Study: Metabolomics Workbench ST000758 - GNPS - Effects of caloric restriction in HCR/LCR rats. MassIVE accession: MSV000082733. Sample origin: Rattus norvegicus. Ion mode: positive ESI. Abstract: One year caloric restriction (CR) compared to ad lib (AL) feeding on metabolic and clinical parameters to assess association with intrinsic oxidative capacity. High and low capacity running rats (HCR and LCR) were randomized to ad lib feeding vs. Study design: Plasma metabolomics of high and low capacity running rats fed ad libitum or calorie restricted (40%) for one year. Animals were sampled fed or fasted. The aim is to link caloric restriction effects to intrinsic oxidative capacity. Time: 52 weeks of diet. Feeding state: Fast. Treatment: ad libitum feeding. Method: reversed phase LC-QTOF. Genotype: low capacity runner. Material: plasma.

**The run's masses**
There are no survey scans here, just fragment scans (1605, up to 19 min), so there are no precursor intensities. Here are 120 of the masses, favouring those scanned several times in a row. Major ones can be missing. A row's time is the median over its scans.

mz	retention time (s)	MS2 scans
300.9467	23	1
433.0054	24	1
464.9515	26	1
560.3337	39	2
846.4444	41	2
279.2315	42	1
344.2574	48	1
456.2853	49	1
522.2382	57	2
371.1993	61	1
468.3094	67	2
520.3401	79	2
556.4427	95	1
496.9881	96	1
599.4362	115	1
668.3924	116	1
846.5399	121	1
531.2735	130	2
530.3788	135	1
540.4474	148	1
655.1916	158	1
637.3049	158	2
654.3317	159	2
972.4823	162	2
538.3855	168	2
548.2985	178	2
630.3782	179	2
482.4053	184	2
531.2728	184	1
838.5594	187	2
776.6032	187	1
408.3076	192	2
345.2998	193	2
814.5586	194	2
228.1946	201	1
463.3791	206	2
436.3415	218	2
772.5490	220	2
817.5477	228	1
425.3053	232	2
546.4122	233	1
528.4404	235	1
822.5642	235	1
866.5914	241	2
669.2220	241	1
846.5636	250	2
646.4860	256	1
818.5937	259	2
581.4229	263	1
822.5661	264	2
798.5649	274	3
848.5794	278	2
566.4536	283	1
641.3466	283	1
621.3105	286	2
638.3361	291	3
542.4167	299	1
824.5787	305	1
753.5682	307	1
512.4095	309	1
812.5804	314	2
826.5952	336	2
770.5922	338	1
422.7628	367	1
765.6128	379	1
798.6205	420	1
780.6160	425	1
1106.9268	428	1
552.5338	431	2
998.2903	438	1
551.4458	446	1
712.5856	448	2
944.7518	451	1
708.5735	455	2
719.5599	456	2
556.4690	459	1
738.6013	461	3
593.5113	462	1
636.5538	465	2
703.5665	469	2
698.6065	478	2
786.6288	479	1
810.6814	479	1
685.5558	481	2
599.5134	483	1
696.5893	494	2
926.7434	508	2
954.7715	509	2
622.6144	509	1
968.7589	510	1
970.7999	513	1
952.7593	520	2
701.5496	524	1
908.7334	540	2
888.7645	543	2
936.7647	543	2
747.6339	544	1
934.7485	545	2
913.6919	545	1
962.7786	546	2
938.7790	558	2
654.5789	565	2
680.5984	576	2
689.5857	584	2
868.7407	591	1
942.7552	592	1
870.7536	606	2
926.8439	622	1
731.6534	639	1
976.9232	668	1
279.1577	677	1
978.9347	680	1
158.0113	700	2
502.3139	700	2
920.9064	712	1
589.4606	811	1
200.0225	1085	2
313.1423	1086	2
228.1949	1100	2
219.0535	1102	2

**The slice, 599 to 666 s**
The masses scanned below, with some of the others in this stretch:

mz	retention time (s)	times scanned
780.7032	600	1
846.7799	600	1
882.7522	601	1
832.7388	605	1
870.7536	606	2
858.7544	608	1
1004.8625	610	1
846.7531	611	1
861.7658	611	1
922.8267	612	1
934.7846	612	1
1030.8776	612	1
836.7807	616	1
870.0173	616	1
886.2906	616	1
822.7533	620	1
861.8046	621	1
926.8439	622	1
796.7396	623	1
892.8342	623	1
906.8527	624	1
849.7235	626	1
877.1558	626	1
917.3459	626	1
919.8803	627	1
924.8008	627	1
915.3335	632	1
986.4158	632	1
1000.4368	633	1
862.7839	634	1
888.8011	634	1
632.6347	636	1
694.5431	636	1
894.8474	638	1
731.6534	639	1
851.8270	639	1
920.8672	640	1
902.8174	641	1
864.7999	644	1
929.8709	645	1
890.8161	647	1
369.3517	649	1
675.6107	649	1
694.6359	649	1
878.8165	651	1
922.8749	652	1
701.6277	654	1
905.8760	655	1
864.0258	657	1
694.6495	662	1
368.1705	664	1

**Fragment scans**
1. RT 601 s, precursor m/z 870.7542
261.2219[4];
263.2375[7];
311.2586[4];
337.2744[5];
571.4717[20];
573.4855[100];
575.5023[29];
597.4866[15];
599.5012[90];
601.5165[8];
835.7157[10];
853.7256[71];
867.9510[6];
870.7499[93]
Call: Lipid: TG 52:5 (C55H96O6, [M+NH4]+). Sum composition; the individual chains are not resolved.
Peaks:
870.7499: precursor
853.7256: C55H97O6+
835.7157: C55H95O5+
601.5165: C39H69O4+
599.5012: C39H67O4+
597.4866: C39H65O4+
575.5023: C37H67O4+
573.4855: C37H65O4+
571.4717: C37H63O4+
337.2744: C21H37O3+
263.2375: C18H31O+

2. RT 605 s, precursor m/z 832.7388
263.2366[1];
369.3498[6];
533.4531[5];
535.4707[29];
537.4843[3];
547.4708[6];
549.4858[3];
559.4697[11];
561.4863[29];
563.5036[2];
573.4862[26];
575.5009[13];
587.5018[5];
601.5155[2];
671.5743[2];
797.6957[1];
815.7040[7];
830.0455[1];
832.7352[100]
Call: The ion is C52H98NO6+. Estimated probability 1.00. Class: Glycerolipids.
Peaks:
832.7352: precursor
601.5155: C39H69O4+
587.5018: C38H67O4+
575.5009: C37H67O4+
573.4862: C37H65O4+
563.5036: C36H67O4+
561.4863: C36H65O4+
559.4697: C36H63O4+
549.4858: C35H65O4+
547.4708: C35H63O4+
535.4707: C34H63O4+
533.4531: C34H61O4+
369.3498: C27H45+

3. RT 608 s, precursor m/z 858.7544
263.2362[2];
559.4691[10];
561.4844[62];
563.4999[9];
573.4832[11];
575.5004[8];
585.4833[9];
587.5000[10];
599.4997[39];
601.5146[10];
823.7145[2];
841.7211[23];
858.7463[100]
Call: Level 4: C54H100NO6+.
Peaks:
858.7463: precursor
599.4997: C39H67O4+
587.5000: C38H67O4+
575.5004: C37H67O4+
563.4999: C36H67O4+
561.4844: C36H65O4+
559.4691: C36H63O4+

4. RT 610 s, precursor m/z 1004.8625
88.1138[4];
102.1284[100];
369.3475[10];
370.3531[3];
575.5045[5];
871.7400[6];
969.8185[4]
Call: Tentative composition C65H114NO6+. Estimated probability 0.80.
Peaks:
575.5045: C37H67O4+

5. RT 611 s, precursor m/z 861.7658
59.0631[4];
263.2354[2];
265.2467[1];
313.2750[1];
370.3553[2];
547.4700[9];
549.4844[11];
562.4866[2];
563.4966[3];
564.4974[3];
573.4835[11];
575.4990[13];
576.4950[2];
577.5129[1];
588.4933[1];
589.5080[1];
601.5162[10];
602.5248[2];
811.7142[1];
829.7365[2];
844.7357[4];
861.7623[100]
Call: The ion is C53H101N2O6+. Another ion of the same compound would help confirm this. Estimated probability 0.91.
Peaks:
861.7623: precursor
844.7357: C53H98NO6+
829.7365: C52H97N2O5+
589.5080: C37H67NO4+•
577.5129: C32H69N2O6+
576.4950: C36H66NO4+
575.4990: C32H67N2O6+
573.4835: C32H65N2O6+
564.4974: C35H66NO4+
563.4966: C31H67N2O6+
562.4866: C35H64NO4+
313.2750: C19H37O3+
263.2354: C18H31O+

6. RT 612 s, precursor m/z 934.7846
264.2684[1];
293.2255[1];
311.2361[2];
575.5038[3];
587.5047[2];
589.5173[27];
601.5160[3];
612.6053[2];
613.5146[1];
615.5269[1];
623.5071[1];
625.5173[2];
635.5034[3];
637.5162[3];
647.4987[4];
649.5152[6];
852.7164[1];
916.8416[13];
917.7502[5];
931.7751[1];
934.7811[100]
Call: triacylglycerol; TG 57:8; C60H100O6; [M+NH4]+.
Peaks:
934.7811: precursor
649.5152: C43H69O4+
637.5162: C42H69O4+
635.5034: C42H67O4+
625.5173: C41H69O4+
623.5071: C41H67O4+
601.5160: C39H69O4+
589.5173: C38H69O4+
587.5047: C38H67O4+
575.5038: C37H67O4+
311.2361: C22H31O+
264.2684: C18H34N+

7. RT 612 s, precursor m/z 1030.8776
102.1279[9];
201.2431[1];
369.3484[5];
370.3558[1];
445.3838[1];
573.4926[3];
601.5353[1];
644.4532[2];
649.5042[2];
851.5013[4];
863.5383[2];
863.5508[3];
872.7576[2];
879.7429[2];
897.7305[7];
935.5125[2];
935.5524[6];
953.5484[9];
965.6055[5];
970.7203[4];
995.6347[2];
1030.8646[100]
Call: Tentative composition C67H116NO6+.

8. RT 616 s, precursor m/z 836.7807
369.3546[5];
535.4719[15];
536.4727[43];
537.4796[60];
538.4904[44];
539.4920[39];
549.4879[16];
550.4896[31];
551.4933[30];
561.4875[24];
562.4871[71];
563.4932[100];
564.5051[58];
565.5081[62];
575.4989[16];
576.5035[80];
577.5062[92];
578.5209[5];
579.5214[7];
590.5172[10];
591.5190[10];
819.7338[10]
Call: Tentative composition C53H103O6+. The selected precursor is its M+1 isotope peak.

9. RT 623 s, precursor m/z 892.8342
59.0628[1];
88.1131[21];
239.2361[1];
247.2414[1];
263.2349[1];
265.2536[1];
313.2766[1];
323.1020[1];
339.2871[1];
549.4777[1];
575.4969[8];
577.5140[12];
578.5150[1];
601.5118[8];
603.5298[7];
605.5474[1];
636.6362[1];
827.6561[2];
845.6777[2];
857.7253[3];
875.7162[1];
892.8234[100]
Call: The ion is C56H110NO6+.

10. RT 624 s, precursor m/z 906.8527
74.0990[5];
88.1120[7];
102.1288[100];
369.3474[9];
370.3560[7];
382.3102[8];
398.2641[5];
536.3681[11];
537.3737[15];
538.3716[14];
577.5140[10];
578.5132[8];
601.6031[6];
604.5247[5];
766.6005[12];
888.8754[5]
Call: Tentative composition C57H112NO6+. A better scan would help confirm this. Estimated probability 0.87.
Peaks:
578.5132: C36H68NO4+
382.3102: C26H40NO+

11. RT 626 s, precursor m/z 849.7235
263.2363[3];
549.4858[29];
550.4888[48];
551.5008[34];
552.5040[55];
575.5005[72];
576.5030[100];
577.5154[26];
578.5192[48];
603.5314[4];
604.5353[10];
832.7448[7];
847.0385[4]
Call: Tentative composition C52H97O8+. Much of the strong signal is not assigned to this ion.

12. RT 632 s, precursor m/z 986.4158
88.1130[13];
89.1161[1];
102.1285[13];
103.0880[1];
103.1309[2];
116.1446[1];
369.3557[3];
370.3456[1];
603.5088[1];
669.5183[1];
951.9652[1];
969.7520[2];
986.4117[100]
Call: By mass alone: 116.1446 C7H18N+, 102.1285 C6H16N+, 88.1130 C5H14N+.

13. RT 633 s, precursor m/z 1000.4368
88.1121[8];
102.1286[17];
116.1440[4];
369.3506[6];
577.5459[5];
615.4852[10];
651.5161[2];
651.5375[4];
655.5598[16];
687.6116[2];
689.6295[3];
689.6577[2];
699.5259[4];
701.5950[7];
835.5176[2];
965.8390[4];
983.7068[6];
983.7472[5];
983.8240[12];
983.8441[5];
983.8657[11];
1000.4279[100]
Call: By mass alone: 116.1440 C7H18N+, 102.1286 C6H16N+, 88.1121 C5H14N+.

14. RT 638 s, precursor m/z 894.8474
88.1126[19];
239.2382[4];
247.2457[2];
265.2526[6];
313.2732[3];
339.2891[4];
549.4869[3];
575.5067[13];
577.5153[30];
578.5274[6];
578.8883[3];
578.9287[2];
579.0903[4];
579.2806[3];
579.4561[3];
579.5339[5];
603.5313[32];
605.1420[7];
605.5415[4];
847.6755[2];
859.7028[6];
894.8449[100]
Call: The ion is C56H112NO6+.

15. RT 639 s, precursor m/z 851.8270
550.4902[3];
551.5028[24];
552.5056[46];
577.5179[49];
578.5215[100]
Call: Tentative composition C54H108NO5+. The selected precursor is its M+1 isotope peak.

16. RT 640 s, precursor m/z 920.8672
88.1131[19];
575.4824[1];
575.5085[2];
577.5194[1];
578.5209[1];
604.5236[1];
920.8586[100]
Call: Tentative composition C58H114NO6+. Estimated probability 0.87. Class: Glycerolipids. A better scan would help confirm this.
Peaks:
920.8586: precursor
577.5194: C37H69O4+

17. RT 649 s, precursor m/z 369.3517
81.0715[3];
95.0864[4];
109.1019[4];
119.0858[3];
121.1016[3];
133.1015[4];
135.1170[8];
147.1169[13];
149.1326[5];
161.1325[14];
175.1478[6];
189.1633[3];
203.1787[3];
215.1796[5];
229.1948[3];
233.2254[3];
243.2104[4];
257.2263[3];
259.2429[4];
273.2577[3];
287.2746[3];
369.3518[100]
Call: The ion is C27H45+. Estimated probability 1.00. Class: Steroids and steroid derivatives.
Peaks:
369.3518: precursor
287.2746: C21H35+
273.2577: C20H33+
259.2429: C19H31+
257.2263: C19H29+
243.2104: C18H27+
233.2254: C17H29+
229.1948: C17H25+
215.1796: C16H23+
203.1787: C15H23+
189.1633: C14H21+
175.1478: C13H19+
161.1325: C12H17+
149.1326: C11H17+
147.1169: C11H15+
135.1170: C10H15+
133.1015: C10H13+
121.1016: C9H13+
119.0858: C9H11+
109.1019: C8H13+
95.0864: C7H11+

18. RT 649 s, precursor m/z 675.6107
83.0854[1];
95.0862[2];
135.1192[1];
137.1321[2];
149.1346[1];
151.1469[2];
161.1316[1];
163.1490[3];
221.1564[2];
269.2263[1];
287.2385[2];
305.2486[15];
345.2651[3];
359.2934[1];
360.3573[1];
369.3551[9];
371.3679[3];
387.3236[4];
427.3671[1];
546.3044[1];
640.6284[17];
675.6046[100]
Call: By mass alone: 163.1490 C12H19+, 137.1321 C10H17+, 95.0862 C7H11+, 83.0854 C6H11+.

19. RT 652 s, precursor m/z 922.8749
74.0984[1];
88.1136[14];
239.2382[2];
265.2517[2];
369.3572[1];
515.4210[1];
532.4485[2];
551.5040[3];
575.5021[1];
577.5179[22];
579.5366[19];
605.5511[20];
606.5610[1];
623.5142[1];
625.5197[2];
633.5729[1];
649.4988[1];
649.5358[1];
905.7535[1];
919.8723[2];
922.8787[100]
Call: Tentative composition C58H116NO6+. A better scan would help confirm this.

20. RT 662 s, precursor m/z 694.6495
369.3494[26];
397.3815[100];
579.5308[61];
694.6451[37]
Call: SE 29:1/18:2, CCCCCC=CCC=CCCCCCCCC(=O)OC1CCC2(C)C(=CCC3C2CCC2(C)C(C(C)CCC(CC)C(C)C)CCC32)C1 or a close isomer (C47H80O2, [M+NH4]+). Estimated probability 0.94. Class: Steroids and steroid derivatives.
Possible structures for C47H80O2 [M+NH4]+ (probability):
SE 29:1/18:2, CCCCCC=CCC=CCCCCCCCC(=O)OC1CCC2(C)C(=CCC3C2CCC2(C)C(C(C)CCC(CC)C(C)C)CCC32)C1 0.46
CCCCCC1CC1CC1CC1CCCCCCCC(=O)OC1CCC2(C)C(=CCC3C2CCC2(C)C(C(C)CCCC(C)C)CCC32)C1 0.09
other 0.45
Peaks:
694.6451: precursor
397.3815: C29H49+
369.3494: C27H45+

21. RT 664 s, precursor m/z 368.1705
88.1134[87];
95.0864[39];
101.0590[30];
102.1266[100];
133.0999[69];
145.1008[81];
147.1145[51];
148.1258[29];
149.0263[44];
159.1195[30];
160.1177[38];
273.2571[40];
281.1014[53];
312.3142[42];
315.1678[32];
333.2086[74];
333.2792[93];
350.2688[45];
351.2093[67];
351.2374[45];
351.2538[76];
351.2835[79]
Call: By mass alone: 145.1008 C11H13+, 95.0864 C7H11+.

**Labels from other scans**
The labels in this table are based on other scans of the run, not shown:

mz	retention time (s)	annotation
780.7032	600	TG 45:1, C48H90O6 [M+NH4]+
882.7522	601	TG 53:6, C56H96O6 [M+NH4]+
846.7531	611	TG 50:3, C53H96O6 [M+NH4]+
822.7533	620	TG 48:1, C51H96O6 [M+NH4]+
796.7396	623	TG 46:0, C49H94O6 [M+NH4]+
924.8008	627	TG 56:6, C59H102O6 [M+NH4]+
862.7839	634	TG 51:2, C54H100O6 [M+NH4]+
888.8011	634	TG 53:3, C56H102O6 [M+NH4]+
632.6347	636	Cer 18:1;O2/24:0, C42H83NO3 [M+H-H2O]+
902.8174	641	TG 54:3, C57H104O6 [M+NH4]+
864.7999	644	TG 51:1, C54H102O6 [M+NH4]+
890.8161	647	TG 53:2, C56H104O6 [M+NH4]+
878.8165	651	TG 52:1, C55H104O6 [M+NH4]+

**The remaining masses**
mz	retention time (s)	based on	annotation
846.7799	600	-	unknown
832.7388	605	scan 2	C52H98NO6+
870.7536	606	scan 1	TG 52:5, C55H96O6 [M+NH4]+
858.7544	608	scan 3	C54H100NO6+
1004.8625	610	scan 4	tentatively C65H114NO6+
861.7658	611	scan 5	probably C53H101N2O6+
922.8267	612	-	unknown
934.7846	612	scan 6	TG 57:8, C60H100O6 [M+NH4]+
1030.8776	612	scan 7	tentatively C67H116NO6+
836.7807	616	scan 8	perhaps an isotope peak of C53H103O6+
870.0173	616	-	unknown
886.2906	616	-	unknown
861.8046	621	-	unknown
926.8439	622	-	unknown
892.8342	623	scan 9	probably C56H110NO6+
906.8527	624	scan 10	tentatively C57H112NO6+
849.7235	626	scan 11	tentatively C52H97O8+ (the spectrum may be mixed)
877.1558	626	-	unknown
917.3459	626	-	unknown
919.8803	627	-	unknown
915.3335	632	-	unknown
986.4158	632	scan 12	unknown
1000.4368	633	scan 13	unknown
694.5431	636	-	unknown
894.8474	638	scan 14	probably C56H112NO6+
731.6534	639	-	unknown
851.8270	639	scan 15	perhaps an isotope peak of C54H108NO5+
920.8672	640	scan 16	tentatively C58H114NO6+
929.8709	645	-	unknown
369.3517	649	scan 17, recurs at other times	C27H45+ (perhaps background, or a peak's tail)
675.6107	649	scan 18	unknown
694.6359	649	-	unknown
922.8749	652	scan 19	tentatively C58H116NO6+
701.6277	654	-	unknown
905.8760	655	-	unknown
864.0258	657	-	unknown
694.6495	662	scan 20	SE 29:1/18:2 or an isomer, C47H80O2 [M+NH4]+
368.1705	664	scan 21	unknown